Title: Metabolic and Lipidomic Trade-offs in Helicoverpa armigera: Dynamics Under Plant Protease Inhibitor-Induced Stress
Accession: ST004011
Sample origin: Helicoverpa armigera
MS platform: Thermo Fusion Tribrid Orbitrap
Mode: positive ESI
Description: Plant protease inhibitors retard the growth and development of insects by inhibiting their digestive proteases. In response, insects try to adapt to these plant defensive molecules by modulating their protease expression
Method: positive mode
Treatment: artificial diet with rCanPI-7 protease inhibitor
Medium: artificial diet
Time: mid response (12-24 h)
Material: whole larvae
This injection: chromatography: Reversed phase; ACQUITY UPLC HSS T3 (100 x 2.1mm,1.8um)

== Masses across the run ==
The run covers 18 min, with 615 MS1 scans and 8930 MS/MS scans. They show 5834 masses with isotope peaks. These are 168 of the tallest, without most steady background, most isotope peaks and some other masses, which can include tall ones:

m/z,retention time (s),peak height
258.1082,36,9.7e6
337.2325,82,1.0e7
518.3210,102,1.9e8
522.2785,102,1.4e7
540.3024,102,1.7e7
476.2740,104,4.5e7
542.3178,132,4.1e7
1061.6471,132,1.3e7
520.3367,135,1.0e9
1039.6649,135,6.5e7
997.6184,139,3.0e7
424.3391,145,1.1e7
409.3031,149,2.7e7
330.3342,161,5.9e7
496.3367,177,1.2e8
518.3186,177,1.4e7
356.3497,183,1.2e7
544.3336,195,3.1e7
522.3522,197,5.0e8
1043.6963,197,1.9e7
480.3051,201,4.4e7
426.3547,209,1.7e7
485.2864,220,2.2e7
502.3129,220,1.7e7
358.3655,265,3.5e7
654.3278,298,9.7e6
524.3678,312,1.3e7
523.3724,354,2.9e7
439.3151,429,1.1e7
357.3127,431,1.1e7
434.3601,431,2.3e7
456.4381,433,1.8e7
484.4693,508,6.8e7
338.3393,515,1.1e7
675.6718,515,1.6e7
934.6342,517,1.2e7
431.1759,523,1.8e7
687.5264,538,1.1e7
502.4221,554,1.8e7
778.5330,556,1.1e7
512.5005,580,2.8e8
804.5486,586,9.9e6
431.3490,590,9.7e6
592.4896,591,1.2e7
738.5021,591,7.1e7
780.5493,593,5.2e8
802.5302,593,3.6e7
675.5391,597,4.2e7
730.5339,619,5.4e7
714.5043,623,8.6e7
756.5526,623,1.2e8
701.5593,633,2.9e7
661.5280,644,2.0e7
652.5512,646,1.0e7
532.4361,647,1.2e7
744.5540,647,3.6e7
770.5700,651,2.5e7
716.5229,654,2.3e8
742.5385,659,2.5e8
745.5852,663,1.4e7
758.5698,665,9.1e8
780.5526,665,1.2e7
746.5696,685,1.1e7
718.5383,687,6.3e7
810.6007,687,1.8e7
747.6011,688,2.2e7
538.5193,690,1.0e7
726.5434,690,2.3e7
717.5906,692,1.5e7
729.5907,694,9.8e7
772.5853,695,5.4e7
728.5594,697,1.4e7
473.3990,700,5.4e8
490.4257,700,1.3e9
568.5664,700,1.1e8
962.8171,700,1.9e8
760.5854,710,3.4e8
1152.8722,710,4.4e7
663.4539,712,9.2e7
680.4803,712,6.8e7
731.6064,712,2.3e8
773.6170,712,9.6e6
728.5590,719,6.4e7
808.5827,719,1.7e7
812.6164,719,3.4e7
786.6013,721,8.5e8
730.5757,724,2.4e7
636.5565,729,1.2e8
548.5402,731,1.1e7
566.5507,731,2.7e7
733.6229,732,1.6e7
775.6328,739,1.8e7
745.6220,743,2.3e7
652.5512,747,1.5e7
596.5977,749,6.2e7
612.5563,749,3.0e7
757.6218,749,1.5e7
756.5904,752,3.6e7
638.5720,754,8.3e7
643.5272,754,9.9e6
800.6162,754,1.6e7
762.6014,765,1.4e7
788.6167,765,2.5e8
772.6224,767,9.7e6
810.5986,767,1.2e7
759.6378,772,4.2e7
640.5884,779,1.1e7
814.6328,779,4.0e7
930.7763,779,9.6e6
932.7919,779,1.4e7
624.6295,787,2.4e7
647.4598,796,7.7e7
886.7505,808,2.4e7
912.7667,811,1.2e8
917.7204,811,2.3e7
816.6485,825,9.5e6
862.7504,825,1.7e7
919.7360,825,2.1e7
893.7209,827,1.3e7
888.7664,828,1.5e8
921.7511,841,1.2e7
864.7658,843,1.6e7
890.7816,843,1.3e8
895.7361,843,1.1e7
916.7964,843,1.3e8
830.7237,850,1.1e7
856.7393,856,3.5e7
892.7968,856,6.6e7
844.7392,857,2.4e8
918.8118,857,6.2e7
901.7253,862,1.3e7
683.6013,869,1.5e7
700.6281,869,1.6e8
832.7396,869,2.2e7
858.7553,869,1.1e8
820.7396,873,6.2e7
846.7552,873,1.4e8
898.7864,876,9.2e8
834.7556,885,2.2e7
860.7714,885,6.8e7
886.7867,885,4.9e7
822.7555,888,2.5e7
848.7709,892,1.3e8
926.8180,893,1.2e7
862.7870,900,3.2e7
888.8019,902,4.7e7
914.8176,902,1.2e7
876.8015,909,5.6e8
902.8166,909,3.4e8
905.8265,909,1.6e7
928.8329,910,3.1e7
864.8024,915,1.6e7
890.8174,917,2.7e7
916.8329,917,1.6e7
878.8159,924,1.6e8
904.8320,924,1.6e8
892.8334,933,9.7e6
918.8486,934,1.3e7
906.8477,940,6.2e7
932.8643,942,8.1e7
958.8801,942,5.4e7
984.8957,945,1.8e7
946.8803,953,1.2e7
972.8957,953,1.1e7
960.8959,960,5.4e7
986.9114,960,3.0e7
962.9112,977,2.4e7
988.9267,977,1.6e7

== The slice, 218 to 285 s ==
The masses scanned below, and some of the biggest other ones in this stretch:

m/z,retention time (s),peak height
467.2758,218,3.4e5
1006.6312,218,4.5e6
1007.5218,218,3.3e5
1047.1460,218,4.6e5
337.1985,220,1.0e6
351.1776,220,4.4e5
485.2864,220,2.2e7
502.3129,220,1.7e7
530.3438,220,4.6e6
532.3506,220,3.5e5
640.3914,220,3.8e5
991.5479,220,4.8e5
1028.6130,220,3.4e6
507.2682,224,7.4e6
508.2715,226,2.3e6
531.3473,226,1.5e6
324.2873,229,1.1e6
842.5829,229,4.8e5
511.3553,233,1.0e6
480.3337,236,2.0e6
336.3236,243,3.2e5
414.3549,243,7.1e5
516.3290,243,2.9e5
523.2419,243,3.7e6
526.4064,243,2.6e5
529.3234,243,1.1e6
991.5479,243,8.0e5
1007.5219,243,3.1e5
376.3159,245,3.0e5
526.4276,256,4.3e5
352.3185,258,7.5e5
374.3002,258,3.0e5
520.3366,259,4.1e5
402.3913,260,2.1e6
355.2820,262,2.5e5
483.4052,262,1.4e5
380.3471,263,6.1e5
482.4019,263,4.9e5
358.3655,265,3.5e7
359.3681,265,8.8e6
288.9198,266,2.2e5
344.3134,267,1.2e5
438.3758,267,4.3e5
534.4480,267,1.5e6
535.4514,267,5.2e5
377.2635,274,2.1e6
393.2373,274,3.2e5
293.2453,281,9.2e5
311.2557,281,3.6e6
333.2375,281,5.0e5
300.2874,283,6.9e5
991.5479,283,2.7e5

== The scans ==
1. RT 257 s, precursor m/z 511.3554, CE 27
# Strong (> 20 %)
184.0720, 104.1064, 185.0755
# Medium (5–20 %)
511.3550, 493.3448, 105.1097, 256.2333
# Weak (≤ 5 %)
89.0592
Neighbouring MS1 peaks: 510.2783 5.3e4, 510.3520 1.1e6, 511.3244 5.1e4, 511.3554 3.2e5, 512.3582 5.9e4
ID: Losses from the precursor: H2O to 493.3448. Fragments with one fitting formula: 104.1064 C5H14NO+. Commonly read as 104.1064 (choline), though other structures fit. No confident formula. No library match.

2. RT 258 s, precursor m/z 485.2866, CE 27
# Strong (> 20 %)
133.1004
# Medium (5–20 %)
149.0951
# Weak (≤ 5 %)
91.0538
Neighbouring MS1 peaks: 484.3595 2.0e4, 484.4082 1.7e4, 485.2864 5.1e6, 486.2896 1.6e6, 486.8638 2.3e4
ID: [M+H]+ of C29H40O6; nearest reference CCCc1ccc(C2OC(C(O)CO)C3OC(c4ccc(CCC)cc4)OC(CCC)C3O2)cc1, or a close isomer. (Benzenoids / Benzene and substituted derivatives).
Peak formulas, by exact mass: m/z 91.0538 C7H7+; m/z 133.1004 C10H13+; m/z 149.0951 C10H13O+

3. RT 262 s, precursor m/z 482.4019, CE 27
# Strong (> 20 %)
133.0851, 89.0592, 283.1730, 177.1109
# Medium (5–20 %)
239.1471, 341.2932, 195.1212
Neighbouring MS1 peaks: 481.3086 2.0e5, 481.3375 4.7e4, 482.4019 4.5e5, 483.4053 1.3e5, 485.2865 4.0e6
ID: Ion C25H56NO7+, likely [M+NH4]+ of C25H52O7; structure open. (p = 0.81).
Peak formulas, by exact mass: m/z 195.1212 C8H19O5+; m/z 239.1471 C10H23O6+; m/z 283.1730 C12H27O7+
Ranked candidates for C25H52O7 [M+NH4]+: CCCCCCCCCCCCCOCCOCCOCCOCCOCCOCCO (0.13); CCCCCCCCCCCC(C)OCCOCCOCCOCCOCCOCCO (in silico) (0.07); not listed (0.80)

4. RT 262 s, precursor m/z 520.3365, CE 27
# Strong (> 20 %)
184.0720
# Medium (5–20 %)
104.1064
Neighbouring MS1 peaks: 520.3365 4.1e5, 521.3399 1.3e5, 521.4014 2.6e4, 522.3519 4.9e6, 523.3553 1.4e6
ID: Tentatively the lipid LPC 18:2 (C26H50NO7P, [M+H]+). (p = 0.66).
Peak formulas, by exact mass: m/z 104.1064 C5H14NO+; m/z 184.0720 C5H15NO4P+

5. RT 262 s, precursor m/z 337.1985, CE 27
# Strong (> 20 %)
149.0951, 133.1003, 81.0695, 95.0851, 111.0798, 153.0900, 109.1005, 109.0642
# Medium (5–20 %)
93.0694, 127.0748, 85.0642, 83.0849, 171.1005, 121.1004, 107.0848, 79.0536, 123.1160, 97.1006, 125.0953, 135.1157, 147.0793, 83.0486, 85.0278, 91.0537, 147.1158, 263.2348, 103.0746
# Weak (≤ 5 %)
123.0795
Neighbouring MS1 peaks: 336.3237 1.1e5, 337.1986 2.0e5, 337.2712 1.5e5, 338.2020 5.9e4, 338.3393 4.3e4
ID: Ion C19H29O5+, likely [M+H]+ of C19H28O5; structure open. (p = 0.75).
Peak formulas, by exact mass: m/z 79.0536 C6H7+; m/z 81.0695 C6H9+; m/z 83.0486 C5H7O+; m/z 83.0849 C6H11+; m/z 85.0278 C4H5O2+; m/z 85.0642 C5H9O+; m/z 91.0537 C7H7+; m/z 93.0694 C7H9+; m/z 95.0851 C7H11+; m/z 97.1006 C7H13+; m/z 103.0746 C5H11O2+; m/z 107.0848 C8H11+; m/z 109.0642 C7H9O+; m/z 109.1005 C8H13+; m/z 111.0798 C7H11O+; m/z 121.1004 C9H13+; m/z 123.0795 C8H11O+; m/z 123.1160 C9H15+; m/z 125.0953 C8H13O+; m/z 127.0748 C7H11O2+; m/z 133.1003 C10H13+; m/z 135.1157 C10H15+; m/z 147.0793 C10H11O+; m/z 147.1158 C11H15+; m/z 149.0951 C10H13O+; m/z 153.0900 C9H13O2+; m/z 171.1005 C9H15O3+

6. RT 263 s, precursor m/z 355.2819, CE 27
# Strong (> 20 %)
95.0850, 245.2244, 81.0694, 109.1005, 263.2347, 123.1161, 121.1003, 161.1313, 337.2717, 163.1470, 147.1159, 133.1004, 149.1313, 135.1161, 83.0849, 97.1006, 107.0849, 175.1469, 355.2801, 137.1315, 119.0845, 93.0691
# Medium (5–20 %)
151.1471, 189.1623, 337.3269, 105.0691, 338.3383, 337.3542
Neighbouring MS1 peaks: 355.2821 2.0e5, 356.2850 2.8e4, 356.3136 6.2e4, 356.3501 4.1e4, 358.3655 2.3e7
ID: Ion C21H39O4+, likely [M+H]+ of C21H38O4; structure open. (p = 0.95).
Peak formulas, by exact mass: m/z 81.0694 C6H9+; m/z 83.0849 C6H11+; m/z 93.0691 C7H9+; m/z 95.0850 C7H11+; m/z 97.1006 C7H13+; m/z 105.0691 C8H9+; m/z 107.0849 C8H11+; m/z 109.1005 C8H13+; m/z 119.0845 C9H11+; m/z 121.1003 C9H13+; m/z 123.1161 C9H15+; m/z 133.1004 C10H13+; m/z 135.1161 C10H15+; m/z 137.1315 C10H17+; m/z 147.1159 C11H15+; m/z 149.1313 C11H17+; m/z 151.1471 C11H19+; m/z 161.1313 C12H17+; m/z 163.1470 C12H19+; m/z 175.1469 C13H19+; m/z 189.1623 C14H21+; m/z 245.2244 C18H29+; m/z 263.2347 C18H31O+ loss of C3H8O3; m/z 337.2717 C21H37O3+ loss of H2O; m/z 355.2801 precursor

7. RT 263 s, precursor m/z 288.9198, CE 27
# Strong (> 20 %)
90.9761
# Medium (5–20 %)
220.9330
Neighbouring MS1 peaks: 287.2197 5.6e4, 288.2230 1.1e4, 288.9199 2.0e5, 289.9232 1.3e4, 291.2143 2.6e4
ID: Likely inorganic or metal-containing ion. (p = 0.65)

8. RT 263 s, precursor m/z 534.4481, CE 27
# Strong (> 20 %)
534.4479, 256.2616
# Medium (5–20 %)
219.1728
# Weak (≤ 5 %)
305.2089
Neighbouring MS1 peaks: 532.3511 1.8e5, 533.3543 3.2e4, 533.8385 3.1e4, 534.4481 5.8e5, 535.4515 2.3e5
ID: Ion formula probably C33H60NO4+. (p = 0.86). Likely class: Fatty Acyls.
Peak formulas, by exact mass: m/z 219.1728 C15H23O+; m/z 256.2616 C16H34NO+; m/z 305.2089 C19H29O3+; m/z 534.4479 precursor
Ranked candidates for C33H59NO4 [M+H]+: CCCCCCCCCCCCN(CCO)CCOC(=O)CCc1cc(C(C)(C)C)c(O)c(C(C)(C)C)c1 (in silico) (0.10); not listed (0.90)

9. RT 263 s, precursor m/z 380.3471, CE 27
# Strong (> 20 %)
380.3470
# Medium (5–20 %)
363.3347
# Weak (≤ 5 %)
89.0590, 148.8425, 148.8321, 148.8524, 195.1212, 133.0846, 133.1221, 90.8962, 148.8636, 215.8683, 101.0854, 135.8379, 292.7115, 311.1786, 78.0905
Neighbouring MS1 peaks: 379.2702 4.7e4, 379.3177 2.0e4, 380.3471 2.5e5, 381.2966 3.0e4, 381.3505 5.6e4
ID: Ion formula probably C22H47NNaO2+. Another ion of the same compound would help confirm this.

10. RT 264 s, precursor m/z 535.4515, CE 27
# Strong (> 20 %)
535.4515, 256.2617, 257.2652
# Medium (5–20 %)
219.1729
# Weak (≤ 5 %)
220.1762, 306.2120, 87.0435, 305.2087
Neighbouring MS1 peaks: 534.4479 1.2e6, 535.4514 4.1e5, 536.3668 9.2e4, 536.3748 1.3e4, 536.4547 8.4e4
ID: Ion formula probably C33H60NO4+. What was isolated is the M+1 isotope of that ion. (p = 0.81)

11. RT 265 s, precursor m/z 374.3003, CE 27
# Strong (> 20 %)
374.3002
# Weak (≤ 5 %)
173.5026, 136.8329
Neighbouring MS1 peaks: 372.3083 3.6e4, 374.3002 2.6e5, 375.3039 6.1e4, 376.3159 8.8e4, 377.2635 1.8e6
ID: Ion formula C22H41NNaO2+; adduct and structure open. Another ion of the same compound would help confirm this.

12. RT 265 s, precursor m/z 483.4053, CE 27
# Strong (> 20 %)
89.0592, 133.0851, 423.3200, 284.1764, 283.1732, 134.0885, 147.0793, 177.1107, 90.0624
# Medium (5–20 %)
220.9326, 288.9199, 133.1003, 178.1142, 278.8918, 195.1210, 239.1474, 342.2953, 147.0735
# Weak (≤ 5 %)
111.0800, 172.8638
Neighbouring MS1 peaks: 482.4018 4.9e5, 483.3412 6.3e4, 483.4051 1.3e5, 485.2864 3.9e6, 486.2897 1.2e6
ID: Ion C25H56NO7+, likely [M+NH4]+ of C25H52O7; structure open. What was isolated is the M+1 isotope of that ion. (p = 0.72)

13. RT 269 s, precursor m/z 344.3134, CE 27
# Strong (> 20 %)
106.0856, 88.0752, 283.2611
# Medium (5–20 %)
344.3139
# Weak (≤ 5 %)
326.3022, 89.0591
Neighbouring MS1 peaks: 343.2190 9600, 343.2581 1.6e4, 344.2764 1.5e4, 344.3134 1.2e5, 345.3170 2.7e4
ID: Ion C20H42NO3+, likely [M+H]+ of C20H41NO3; structure open. (p = 0.71).
Peak formulas, by exact mass: m/z 88.0752 C4H10NO+; m/z 106.0856 C4H12NO2+; m/z 283.2611 C18H35O2+ loss of C2H7NO; m/z 326.3022 C20H40NO2+ loss of H2O; m/z 344.3139 precursor
Ranked candidates for C20H41NO3 [M+H]+: N,N-bis(2-hydroxyethyl)hexadecanamide, CCCCCCCCCCCCCCCC(=O)N(CCO)CCO (0.47); not listed (0.53)

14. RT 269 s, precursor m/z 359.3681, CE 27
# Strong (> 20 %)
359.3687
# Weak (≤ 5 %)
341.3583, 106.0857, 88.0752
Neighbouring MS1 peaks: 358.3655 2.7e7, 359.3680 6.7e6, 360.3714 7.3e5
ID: Ion formula probably C22H48NO2+. What was isolated is the M+1 isotope of that ion.

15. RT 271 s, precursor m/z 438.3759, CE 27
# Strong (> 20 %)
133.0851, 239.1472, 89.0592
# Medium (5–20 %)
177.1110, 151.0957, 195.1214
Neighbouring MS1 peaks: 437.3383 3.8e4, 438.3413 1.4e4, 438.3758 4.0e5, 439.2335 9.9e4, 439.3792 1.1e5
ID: Ion C23H52NO6+, likely [M+NH4]+ of C23H48O6; structure open. (p = 0.89).
Peak formulas, by exact mass: m/z 151.0957 C6H15O4+; m/z 195.1214 C8H19O5+; m/z 239.1472 C10H23O6+
Ranked candidates for C23H48O6 [M+NH4]+: 2-[2-[2-[2-(2-tridecoxyethoxy)ethoxy]ethoxy]ethoxy]ethanol, CCCCCCCCCCCCCOCCOCCOCCOCCOCCO (0.20); CCCCCCCCCCCC(C)OCCOCCOCCOCCOCCO (in silico) (0.11); not listed (0.69)

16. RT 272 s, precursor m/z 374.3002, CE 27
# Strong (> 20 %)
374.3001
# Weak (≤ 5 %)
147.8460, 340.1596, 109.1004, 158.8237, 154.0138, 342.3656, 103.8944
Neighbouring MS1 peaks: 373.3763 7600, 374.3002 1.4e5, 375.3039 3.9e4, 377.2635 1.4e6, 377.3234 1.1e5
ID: Ion formula probably C22H41NNaO2+. Another ion of the same compound would help confirm this.

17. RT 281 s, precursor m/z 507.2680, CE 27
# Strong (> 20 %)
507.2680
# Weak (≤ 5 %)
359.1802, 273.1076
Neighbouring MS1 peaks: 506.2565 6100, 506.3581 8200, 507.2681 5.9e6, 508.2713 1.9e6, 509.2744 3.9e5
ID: This mass peaks at the same time as that of scan 2, and the two masses fit one molecule, C29H40O6, as [M+H]+ there and [M+Na]+ here. [M+Na]+ of C29H40O6; best candidate, uncertain: CCCc1ccc(C2OC(C(O)CO)C3OC(c4ccc(CCC)cc4)OC(CCC)C3O2)cc1. (p = 0.55).
Peak formulas, by exact mass: m/z 273.1076 C14H18NaO4+; m/z 507.2680 precursor
Ranked candidates for C29H40O6 [M+Na]+: CCCc1ccc(C2OC(C(O)CO)C3OC(c4ccc(CCC)cc4)OC(CCC)C3O2)cc1 (0.55); not listed (0.45)

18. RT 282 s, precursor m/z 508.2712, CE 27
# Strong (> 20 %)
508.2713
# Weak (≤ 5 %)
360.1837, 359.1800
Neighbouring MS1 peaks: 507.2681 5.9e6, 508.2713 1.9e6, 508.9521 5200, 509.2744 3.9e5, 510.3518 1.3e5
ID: Tentatively CCCc1ccc(C2OC(C(O)CO)C3OC(c4ccc(CCC)cc4)OC(CCC)C3O2)cc1 or a related isomer (C29H40O6, [M+Na]+). What was isolated is the M+1 isotope of that ion. (p = 0.62)

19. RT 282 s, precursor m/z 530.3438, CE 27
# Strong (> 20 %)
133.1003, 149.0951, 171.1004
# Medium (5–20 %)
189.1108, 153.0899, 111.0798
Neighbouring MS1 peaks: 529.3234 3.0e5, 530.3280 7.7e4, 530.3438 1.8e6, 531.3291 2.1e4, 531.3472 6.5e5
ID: Ion C31H48NO6+, likely [M+NH4]+ of C31H44O6; structure open. (p = 0.89). Likely class: Benzene and substituted derivatives.
Peak formulas, by exact mass: m/z 111.0798 C7H11O+; m/z 133.1003 C10H13+; m/z 149.0951 C10H13O+; m/z 153.0899 C9H13O2+; m/z 171.1004 C9H15O3+; m/z 189.1108 C9H17O4+

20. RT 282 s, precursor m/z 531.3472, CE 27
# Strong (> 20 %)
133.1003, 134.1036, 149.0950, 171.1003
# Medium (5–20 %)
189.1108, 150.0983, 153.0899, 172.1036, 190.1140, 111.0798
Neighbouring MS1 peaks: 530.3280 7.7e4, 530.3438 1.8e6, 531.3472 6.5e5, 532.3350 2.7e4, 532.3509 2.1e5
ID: Ion C31H48NO6+, likely [M+NH4]+ of C31H44O6; structure open. (p = 0.79) Likely class: Benzene and substituted derivatives. What was isolated is the M+1 isotope of that ion.

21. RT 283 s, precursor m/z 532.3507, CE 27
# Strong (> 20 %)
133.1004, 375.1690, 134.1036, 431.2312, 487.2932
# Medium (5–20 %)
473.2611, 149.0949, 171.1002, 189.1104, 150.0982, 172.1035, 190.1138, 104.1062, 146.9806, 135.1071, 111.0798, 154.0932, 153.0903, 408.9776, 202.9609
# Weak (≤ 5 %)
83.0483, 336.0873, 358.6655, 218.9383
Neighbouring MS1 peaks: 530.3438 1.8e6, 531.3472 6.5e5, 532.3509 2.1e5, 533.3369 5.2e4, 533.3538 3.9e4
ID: Losses from the precursor: C2H7N to 487.2932. Fragments with one fitting formula: 133.1004 C10H13+, 104.1062 C5H14NO+. No confident formula. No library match.

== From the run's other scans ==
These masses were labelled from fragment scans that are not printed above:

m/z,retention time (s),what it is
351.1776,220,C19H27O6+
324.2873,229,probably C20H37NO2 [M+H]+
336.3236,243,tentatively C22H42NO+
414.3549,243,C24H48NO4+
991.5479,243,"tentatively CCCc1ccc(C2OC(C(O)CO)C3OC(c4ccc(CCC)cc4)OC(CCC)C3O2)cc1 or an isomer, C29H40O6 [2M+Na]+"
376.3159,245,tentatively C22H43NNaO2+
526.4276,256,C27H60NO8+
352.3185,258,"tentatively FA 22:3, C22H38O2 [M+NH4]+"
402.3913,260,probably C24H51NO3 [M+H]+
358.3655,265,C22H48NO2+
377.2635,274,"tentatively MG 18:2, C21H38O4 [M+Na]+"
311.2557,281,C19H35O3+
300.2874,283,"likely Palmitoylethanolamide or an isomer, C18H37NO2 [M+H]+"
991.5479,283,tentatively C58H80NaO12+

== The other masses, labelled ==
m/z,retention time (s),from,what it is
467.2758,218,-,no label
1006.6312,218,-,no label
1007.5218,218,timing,probably [2M+K]+ of the molecule that gives 485.2864 (C29H40O6)
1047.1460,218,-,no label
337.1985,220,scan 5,probably C19H28O5 [M+H]+
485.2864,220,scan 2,"tentatively CCCc1ccc(C2OC(C(O)CO)C3OC(c4ccc(CCC)cc4)OC(CCC)C3O2)cc1 or an isomer, C29H40O6 [M+H]+"
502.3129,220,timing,probably [M+NH4]+ of the molecule that gives 485.2864 (C29H40O6)
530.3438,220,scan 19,probably C31H44O6 [M+NH4]+
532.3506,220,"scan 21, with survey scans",probably an isotope peak of 530.3438
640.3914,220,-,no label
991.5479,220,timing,probably [2M+Na]+ of the molecule that gives 485.2864 (C29H40O6)
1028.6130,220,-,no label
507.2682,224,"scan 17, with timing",probably [M+Na]+ of the molecule that gives 485.2864 (C29H40O6)
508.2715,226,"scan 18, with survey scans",probably an isotope peak of 507.2682
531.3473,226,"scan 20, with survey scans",probably an isotope peak of 530.3438
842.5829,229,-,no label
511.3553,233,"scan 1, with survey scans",probably an isotope peak of 510.3519
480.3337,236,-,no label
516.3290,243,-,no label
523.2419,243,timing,probably [M+K]+ of the molecule that gives 991.5479 (C29H40O6)
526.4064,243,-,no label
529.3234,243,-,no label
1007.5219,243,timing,probably [2M+K]+ of the molecule that gives 991.5479 (C29H40O6)
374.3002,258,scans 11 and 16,probably C22H41NNaO2+
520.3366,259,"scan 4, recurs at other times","tentatively LPC 18:2, C26H50NO7P [M+H]+ (perhaps background, or a peak's tail)"
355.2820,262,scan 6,probably C21H38O4 [M+H]+
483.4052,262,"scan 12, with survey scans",probably an isotope peak of 482.4019
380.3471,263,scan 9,tentatively C22H47NNaO2+
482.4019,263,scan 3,probably C25H52O7 [M+NH4]+
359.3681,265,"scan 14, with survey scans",probably an isotope peak of 358.3655
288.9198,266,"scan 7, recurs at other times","probably an inorganic or metal-containing ion (perhaps background, or a peak's tail)"
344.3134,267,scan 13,probably C20H41NO3 [M+H]+
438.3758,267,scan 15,probably C23H48O6 [M+NH4]+
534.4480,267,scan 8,tentatively C33H60NO4+
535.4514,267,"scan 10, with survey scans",probably an isotope peak of 534.4480
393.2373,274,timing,probably [M+K]+ of the molecule that gives 377.2635 (tentatively MG 18:2)
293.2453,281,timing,probably [M+H-H2O]+ of the molecule that gives 311.2557 (C19H34O3)
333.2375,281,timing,probably [M+Na]+ of the molecule that gives 311.2557 (C19H34O3)

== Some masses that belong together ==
- At 220 s, 5 masses probably come from one molecule, tentatively CCCc1ccc(C2OC(C(O)CO)C3OC(c4ccc(CCC)cc4)OC(CCC)C3O2)cc1 or an isomer (C29H40O6): 485.2864 [M+H]+, 507.2682 [M+Na]+, 502.3129 [M+NH4]+, 991.5479 [2M+Na]+ and 1007.5218 [2M+K]+.
- At 243 s, 3 masses probably come from one molecule, tentatively CCCc1ccc(C2OC(C(O)CO)C3OC(c4ccc(CCC)cc4)OC(CCC)C3O2)cc1 or an isomer (C29H40O6): 991.5479 [2M+Na]+, 523.2419 [M+K]+ and 1007.5219 [2M+K]+.
- At 274 s, 2 masses probably come from one molecule, tentatively MG 18:2 (C21H38O4): 377.2635 [M+Na]+ and 393.2373 [M+K]+.
- At 281 s, 3 masses probably come from one molecule, C19H34O3: 311.2557 [M+H]+, 333.2375 [M+Na]+ and 293.2453 [M+H-H2O]+.